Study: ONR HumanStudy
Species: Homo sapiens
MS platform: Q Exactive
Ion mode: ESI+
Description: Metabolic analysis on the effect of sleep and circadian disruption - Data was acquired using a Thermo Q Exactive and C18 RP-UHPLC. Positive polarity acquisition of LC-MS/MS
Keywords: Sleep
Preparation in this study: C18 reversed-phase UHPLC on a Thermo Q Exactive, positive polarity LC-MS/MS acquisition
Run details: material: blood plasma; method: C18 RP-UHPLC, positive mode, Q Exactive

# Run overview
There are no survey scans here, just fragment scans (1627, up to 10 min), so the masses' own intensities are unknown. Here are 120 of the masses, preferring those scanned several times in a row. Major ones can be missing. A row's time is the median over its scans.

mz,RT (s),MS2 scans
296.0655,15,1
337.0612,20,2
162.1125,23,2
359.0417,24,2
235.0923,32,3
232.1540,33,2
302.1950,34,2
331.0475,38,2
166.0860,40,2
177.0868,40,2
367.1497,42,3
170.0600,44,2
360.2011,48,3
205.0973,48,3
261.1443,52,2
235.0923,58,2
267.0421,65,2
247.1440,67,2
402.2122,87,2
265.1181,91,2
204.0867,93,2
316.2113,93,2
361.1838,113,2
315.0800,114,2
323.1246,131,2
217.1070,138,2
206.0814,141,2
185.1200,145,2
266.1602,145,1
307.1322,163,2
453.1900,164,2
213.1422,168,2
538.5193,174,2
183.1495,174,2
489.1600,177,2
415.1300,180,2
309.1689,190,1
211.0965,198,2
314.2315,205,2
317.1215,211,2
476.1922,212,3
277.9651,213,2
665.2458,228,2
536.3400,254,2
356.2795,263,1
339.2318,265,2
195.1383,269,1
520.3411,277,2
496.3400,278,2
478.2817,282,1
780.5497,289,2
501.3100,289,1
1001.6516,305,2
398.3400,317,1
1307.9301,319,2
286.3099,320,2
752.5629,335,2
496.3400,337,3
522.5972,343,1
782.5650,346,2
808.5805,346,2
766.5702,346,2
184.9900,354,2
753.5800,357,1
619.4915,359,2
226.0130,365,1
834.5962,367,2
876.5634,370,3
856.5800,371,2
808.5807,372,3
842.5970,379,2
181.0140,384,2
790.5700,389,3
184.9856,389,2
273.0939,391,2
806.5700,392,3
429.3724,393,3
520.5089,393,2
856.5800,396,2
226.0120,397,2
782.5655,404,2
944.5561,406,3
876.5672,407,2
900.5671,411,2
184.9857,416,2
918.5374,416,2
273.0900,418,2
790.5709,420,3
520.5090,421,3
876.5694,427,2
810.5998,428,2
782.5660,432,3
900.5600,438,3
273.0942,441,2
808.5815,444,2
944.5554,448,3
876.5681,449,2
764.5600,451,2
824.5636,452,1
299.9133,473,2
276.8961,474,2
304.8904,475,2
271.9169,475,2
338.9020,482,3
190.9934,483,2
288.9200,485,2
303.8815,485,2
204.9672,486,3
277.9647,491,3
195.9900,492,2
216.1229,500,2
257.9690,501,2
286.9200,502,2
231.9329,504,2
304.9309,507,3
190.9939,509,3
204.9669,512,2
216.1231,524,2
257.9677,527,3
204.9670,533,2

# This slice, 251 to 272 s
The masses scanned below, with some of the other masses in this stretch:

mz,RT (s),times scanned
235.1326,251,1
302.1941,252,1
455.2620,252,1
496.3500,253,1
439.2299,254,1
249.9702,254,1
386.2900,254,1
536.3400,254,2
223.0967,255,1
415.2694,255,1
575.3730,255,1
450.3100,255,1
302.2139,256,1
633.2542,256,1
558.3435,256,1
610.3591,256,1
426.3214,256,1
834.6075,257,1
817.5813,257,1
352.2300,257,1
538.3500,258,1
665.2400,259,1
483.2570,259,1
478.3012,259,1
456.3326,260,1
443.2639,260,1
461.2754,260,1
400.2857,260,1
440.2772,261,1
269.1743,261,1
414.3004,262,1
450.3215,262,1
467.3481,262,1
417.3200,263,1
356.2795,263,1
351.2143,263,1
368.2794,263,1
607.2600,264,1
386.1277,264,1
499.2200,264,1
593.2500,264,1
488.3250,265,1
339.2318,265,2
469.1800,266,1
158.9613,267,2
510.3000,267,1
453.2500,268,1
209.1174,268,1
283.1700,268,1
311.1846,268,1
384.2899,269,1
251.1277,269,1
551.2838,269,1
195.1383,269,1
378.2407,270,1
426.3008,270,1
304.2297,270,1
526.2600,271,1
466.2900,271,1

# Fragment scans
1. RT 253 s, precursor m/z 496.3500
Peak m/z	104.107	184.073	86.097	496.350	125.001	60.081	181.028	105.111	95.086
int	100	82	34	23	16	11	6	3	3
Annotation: Fragments with one fitting formula: 104.107 C5H14NO+, 86.097 C5H12N+, 60.081 C3H10N+. Often a marker: 104.107 (choline); isomers are possible.

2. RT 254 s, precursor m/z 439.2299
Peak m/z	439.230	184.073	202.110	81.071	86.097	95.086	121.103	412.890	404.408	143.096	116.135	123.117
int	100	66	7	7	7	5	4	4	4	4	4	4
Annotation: Fragments with one fitting formula: 123.117 C9H15+, 95.086 C7H11+, 86.097 C5H12N+, 81.071 C6H9+.

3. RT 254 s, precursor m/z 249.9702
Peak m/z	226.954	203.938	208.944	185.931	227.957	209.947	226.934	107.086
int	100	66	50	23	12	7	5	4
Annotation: Reads as inorganic or metal-containing ion. Confidence 0.80.

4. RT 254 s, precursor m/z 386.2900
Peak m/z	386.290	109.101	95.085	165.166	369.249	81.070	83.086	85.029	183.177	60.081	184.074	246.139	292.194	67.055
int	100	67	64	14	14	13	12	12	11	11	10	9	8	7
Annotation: Composition C21H40NO5+; not identified further. Confidence 0.95.

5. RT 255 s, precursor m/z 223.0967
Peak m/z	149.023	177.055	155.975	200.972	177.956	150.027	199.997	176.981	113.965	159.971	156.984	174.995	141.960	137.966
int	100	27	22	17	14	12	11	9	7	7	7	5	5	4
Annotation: Diethyl phthalate, CCOC(=O)c1ccccc1C(=O)OCC; C12H14O4, [M+H]+. No standard was run. Confidence 0.93. Likely class: Benzene and substituted derivatives.
Possible structures for C12H14O4 [M+H]+ (probability):
Diethyl phthalate, CCOC(=O)c1ccccc1C(=O)OCC 0.93
something else 0.07

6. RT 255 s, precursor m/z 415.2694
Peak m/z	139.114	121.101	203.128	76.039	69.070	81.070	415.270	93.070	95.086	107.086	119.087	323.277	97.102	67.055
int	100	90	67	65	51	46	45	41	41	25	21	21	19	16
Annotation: Fragments with one fitting formula: 121.101 C9H13+, 93.070 C7H9+, 81.070 C6H9+, 76.039 C2H6NO2+, 69.070 C5H9+.

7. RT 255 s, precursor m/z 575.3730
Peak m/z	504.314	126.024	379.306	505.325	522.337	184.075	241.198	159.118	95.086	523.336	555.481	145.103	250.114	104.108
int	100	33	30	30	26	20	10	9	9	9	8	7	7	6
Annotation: Best ion formula, uncertain: C29H55N2O7S+. Another ion of the same compound would help confirm this. Confidence 0.57.

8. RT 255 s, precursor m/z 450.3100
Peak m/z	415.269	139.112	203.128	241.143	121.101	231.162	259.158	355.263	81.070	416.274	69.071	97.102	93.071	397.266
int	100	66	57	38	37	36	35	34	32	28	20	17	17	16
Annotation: Fragments with one fitting formula: 121.101 C9H13+, 93.071 C7H9+, 81.070 C6H9+, 69.071 C5H9+.

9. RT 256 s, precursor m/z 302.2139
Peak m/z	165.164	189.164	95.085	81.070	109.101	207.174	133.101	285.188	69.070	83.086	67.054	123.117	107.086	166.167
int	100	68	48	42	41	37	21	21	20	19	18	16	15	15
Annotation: Losses from the precursor: NH3 to 285.188. Assigned product ions: 189.164 C14H21+, 165.164 C12H21+, 95.085 C7H11+, 81.070 C6H9+. Best ion formula, uncertain: C16H32NO2S+. Confidence 0.81.

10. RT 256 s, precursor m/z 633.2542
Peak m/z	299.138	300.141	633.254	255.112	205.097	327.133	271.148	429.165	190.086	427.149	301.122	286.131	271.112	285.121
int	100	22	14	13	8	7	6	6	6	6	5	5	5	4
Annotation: Best ion formula, uncertain: C33H37N4O9+. Confidence 0.66.

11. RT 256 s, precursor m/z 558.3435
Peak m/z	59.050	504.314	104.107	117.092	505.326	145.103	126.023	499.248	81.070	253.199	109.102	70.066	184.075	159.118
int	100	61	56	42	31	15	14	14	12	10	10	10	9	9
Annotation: Losses from the precursor: 3 H2O to 504.314. Assigned product ions: 504.314 C32H42NO4+, 59.050 C3H7O+. Best ion formula, uncertain: C32H48NO7+. Confidence 0.56.

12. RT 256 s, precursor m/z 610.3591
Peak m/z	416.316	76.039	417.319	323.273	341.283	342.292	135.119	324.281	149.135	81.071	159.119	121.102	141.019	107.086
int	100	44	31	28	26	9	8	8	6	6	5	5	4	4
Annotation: Tentatively CC(CCC(=O)NCC(=O)O)C1CCC2C3CCC4CC(OC5OC(C(=O)O)C(O)C(O)C5O)CCC4(C)C3CCC12C or a related isomer (C32H51NO10, [M+H]+). Confidence 0.58. Likely class: Steroids and steroid derivatives.

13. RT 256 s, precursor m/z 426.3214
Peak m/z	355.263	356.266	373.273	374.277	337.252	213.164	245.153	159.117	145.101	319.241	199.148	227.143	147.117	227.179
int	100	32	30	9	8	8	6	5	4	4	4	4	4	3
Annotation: Assigned product ions: 373.273 C24H37O3+, 355.263 C24H35O2+. [M+NH4]+ of cholic acid (C24H40O5); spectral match. OC(=O)CCC(C)C1CCC2C3C(O)CC4CC(O)CCC4(C)C3CC(O)C12C

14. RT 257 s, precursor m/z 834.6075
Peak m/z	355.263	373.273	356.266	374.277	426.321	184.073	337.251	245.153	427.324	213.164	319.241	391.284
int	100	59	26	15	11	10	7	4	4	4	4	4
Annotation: Appears at about the same time as scan 13, and the two masses fit one molecule, C24H40O5, as [M+NH4]+ there and [2M+NH4]+ here. So this ion is probably C48H84NO10+.

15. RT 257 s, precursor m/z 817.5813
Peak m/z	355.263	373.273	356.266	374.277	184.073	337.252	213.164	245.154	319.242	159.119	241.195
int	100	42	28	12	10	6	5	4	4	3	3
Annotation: Appears at about the same time as scan 13, and together they fit one molecule, C24H40O5, as [M+NH4]+ there and [2M+H]+ here. The ion is then C48H81O10+.

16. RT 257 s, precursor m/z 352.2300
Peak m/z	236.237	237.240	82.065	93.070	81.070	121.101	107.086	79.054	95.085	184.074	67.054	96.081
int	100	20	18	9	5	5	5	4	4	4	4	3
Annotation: Fragments with one fitting formula: 93.070 C7H9+, 82.065 C5H8N+, 81.070 C6H9+. Candidate ion formulas, none certain: C20H34NO2S+, score 0.22.

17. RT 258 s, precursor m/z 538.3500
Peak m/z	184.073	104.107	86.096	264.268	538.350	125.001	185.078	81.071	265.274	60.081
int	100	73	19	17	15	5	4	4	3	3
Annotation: Assigned ions: 184.073 C5H15NO4P+, 104.107 C5H14NO+. Probably LPC 18:1;O, C26H52NO8P, as [M+H]+. Confidence 0.89.

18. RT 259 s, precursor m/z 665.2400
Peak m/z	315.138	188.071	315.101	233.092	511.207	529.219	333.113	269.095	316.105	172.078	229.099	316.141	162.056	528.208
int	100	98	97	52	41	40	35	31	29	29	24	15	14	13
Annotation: No confident match or formula.

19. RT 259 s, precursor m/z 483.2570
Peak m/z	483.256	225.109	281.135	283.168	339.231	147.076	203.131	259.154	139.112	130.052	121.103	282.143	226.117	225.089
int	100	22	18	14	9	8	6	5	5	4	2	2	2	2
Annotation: Best ion formula, uncertain: C23H40NaO9+.

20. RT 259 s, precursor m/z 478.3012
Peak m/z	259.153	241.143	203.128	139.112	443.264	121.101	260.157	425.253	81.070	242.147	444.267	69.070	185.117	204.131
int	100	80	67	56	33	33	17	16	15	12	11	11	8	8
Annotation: Losses from the precursor: H2O + NH3 to 443.264. Fragment formulas: 443.264 C23H39O8+, 259.153 C13H23O5+, 241.143 C13H21O4+, 203.128 C10H19O4+, 139.112 C9H15O+, 121.101 C9H13+. Best ion formula, uncertain: C23H44NO9+.

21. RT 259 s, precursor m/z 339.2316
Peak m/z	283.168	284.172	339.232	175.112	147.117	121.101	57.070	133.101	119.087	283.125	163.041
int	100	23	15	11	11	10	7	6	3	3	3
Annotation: Composition C23H31O2+; not identified further. Confidence 0.92.

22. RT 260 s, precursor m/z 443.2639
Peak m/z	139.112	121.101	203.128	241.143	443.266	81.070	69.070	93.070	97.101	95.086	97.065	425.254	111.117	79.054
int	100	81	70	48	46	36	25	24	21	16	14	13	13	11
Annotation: Losses from the precursor: H2O to 425.254. Best ion formula, uncertain: C23H39O8+. Confidence 0.70.

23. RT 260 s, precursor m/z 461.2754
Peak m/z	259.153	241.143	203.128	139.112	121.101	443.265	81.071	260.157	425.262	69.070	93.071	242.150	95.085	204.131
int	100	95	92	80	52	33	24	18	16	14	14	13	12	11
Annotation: Losses from the precursor: H2O to 443.265. Best ion formula, uncertain: C23H41O9+. Another ion of the same compound would help confirm this. Confidence 0.55.

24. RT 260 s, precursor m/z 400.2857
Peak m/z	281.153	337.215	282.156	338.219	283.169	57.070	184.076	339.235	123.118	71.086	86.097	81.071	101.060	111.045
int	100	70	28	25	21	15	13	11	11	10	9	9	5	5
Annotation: C25H38NO3+; most likely C25H34O3 as [M+NH4]+. No structure assigned. Much of the strong signal is not assigned to this ion.

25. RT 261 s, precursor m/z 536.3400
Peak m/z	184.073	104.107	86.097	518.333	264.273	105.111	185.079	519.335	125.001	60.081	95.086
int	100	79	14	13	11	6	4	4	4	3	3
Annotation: Fragments with one fitting formula: 104.107 C5H14NO+, 86.097 C5H12N+. Often a marker: 104.107 (choline); isomers are possible.

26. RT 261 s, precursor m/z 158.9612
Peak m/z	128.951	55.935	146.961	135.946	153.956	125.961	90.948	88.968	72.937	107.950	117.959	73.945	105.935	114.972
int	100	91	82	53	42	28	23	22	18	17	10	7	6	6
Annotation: Reads as inorganic or metal-containing ion. Confidence 0.80.

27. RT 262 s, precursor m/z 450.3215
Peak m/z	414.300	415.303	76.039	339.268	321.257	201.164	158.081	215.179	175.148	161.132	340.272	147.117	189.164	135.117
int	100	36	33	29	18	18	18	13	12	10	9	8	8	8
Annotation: C26H43NO5, seen as [M+H]+. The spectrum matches Glycoursodeoxycholic acid, CC(CCC(=O)NCC(=O)O)C1CCC2C3C(O)CC4CC(O)CCC4(C)C3CCC12C (MSI level 2). (Lipids and lipid-like molecules > Steroids and steroid derivatives)

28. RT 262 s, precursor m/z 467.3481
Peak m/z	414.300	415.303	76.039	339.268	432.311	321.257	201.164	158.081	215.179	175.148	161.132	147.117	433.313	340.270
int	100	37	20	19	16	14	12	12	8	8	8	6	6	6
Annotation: Appears at about the same time as scan 27, and together they fit one molecule, C26H43NO5, as [M+H]+ there and [M+NH4]+ here. Losses from the precursor: H2O + NH3 to 432.311. Assigned product ions: 414.300 C26H40NO3+, 339.268 C24H35O+, 76.039 C2H6NO2+. [M+NH4]+ of C26H43NO5; probably Glycoursodeoxycholic acid, CC(CCC(=O)NCC(=O)O)C1CCC2C3C(O)CC4CC(O)CCC4(C)C3CCC12C or a near isomer. Confidence 0.84. Likely class: Steroids and steroid derivatives.

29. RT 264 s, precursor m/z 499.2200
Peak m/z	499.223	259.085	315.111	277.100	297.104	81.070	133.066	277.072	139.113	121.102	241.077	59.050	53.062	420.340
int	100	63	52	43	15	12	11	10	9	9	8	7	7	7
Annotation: Fragments with one fitting formula: 139.113 C9H15O+, 121.102 C9H13+, 81.070 C6H9+, 59.050 C3H7O+.

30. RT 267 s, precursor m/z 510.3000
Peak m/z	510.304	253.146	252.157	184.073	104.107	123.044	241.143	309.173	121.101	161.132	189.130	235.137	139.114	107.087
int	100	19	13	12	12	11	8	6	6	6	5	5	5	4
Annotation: Fragments with one fitting formula: 161.132 C12H17+, 121.101 C9H13+, 104.107 C5H14NO+. Often a marker: 104.107 (choline); isomers are possible. Candidate ion formulas, none certain: C26H44N3O5S+, score 0.13.

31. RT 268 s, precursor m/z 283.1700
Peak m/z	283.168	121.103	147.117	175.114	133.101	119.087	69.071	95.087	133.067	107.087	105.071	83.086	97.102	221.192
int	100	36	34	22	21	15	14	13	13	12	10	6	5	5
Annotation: Fragments with one fitting formula: 147.117 C11H15+, 133.101 C10H13+, 105.071 C8H9+, 83.086 C6H11+, 69.071 C5H9+.

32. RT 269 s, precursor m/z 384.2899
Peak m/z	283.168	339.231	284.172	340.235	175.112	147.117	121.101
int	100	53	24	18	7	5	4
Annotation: Fragments: 339.231 C23H31O2+, 283.168 C19H23O2+, 175.112 C12H15O+, 147.117 C11H15+, 121.101 C9H13+. Composition C25H38NO2+; not identified further. Confidence 0.97.

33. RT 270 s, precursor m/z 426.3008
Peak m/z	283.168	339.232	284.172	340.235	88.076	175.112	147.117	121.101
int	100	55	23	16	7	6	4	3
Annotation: Assigned product ions: 339.232 C23H31O2+, 283.168 C19H23O2+. Composition C27H40NO3+; not identified further. Confidence 0.99.

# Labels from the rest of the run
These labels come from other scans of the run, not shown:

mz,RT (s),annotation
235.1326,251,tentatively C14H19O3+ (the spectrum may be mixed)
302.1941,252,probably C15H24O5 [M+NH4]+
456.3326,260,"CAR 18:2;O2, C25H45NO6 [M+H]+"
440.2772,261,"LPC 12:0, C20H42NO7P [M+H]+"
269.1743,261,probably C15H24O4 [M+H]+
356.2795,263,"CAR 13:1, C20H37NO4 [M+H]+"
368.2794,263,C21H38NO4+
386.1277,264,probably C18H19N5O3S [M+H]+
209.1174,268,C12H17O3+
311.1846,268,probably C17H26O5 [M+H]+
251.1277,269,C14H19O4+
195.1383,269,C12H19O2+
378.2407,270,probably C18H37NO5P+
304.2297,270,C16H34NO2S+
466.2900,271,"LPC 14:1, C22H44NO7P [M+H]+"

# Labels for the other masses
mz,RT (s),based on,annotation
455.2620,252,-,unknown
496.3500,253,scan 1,unknown
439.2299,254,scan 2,unknown
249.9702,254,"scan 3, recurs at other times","probably an inorganic or metal-containing ion (perhaps background, or a peak's tail)"
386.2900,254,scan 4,C21H40NO5+
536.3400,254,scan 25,unknown
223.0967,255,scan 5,"Diethyl phthalate, C12H14O4 [M+H]+, usually a lab contaminant"
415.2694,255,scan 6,unknown
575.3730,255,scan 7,tentatively C29H55N2O7S+
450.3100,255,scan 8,unknown
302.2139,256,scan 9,tentatively C16H32NO2S+
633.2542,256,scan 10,tentatively C33H37N4O9+
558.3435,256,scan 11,tentatively C32H48NO7+
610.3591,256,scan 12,"tentatively CC(CCC(=O)NCC(=O)O)C1CCC2C3CCC4CC(OC5OC(C(=O)O)C(O)C(O)C5O)CCC4(C)C3CCC12C or an isomer, C32H51NO10 [M+H]+"
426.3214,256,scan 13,"putatively cholic acid, C24H40O5 [M+NH4]+"
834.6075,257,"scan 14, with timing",probably [2M+NH4]+ of the molecule that gives 426.3214 (putatively cholic acid)
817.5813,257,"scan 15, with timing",probably [2M+H]+ of the molecule that gives 426.3214 (putatively cholic acid)
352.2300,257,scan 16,unknown
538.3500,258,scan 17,"likely LPC 18:1;O, C26H52NO8P [M+H]+"
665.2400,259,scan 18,unknown
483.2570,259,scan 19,tentatively C23H40NaO9+
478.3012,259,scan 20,tentatively C23H44NO9+
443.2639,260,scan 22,tentatively C23H39O8+
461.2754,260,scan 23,tentatively C23H41O9+
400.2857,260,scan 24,probably C25H34O3 [M+NH4]+ (the spectrum may be mixed)
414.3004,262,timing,probably [M+H-2H2O]+ of the molecule that gives 450.3215 (putatively Glycoursodeoxycholic acid)
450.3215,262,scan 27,"putatively Glycoursodeoxycholic acid, C26H43NO5 [M+H]+"
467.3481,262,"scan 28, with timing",probably [M+NH4]+ of the molecule that gives 450.3215 (putatively Glycoursodeoxycholic acid)
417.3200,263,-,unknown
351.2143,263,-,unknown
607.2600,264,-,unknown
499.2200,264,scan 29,unknown
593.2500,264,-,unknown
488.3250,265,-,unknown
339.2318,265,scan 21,C23H31O2+
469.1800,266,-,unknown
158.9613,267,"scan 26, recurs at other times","probably an inorganic or metal-containing ion (perhaps background, or a peak's tail)"
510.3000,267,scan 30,unknown
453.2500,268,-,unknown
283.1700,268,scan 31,unknown
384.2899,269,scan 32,C25H38NO2+
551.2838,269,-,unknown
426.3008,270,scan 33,C27H40NO3+
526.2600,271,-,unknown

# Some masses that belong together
- At 256 s, 3 masses probably come from one molecule, putatively cholic acid (C24H40O5): 426.3214 [M+NH4]+, 817.5813 [2M+H]+ and 834.6075 [2M+NH4]+.
- At 262 s, 3 masses probably come from one molecule, putatively Glycoursodeoxycholic acid (C26H43NO5): 450.3215 [M+H]+, 467.3481 [M+NH4]+ and 414.3004 [M+H-2H2O]+.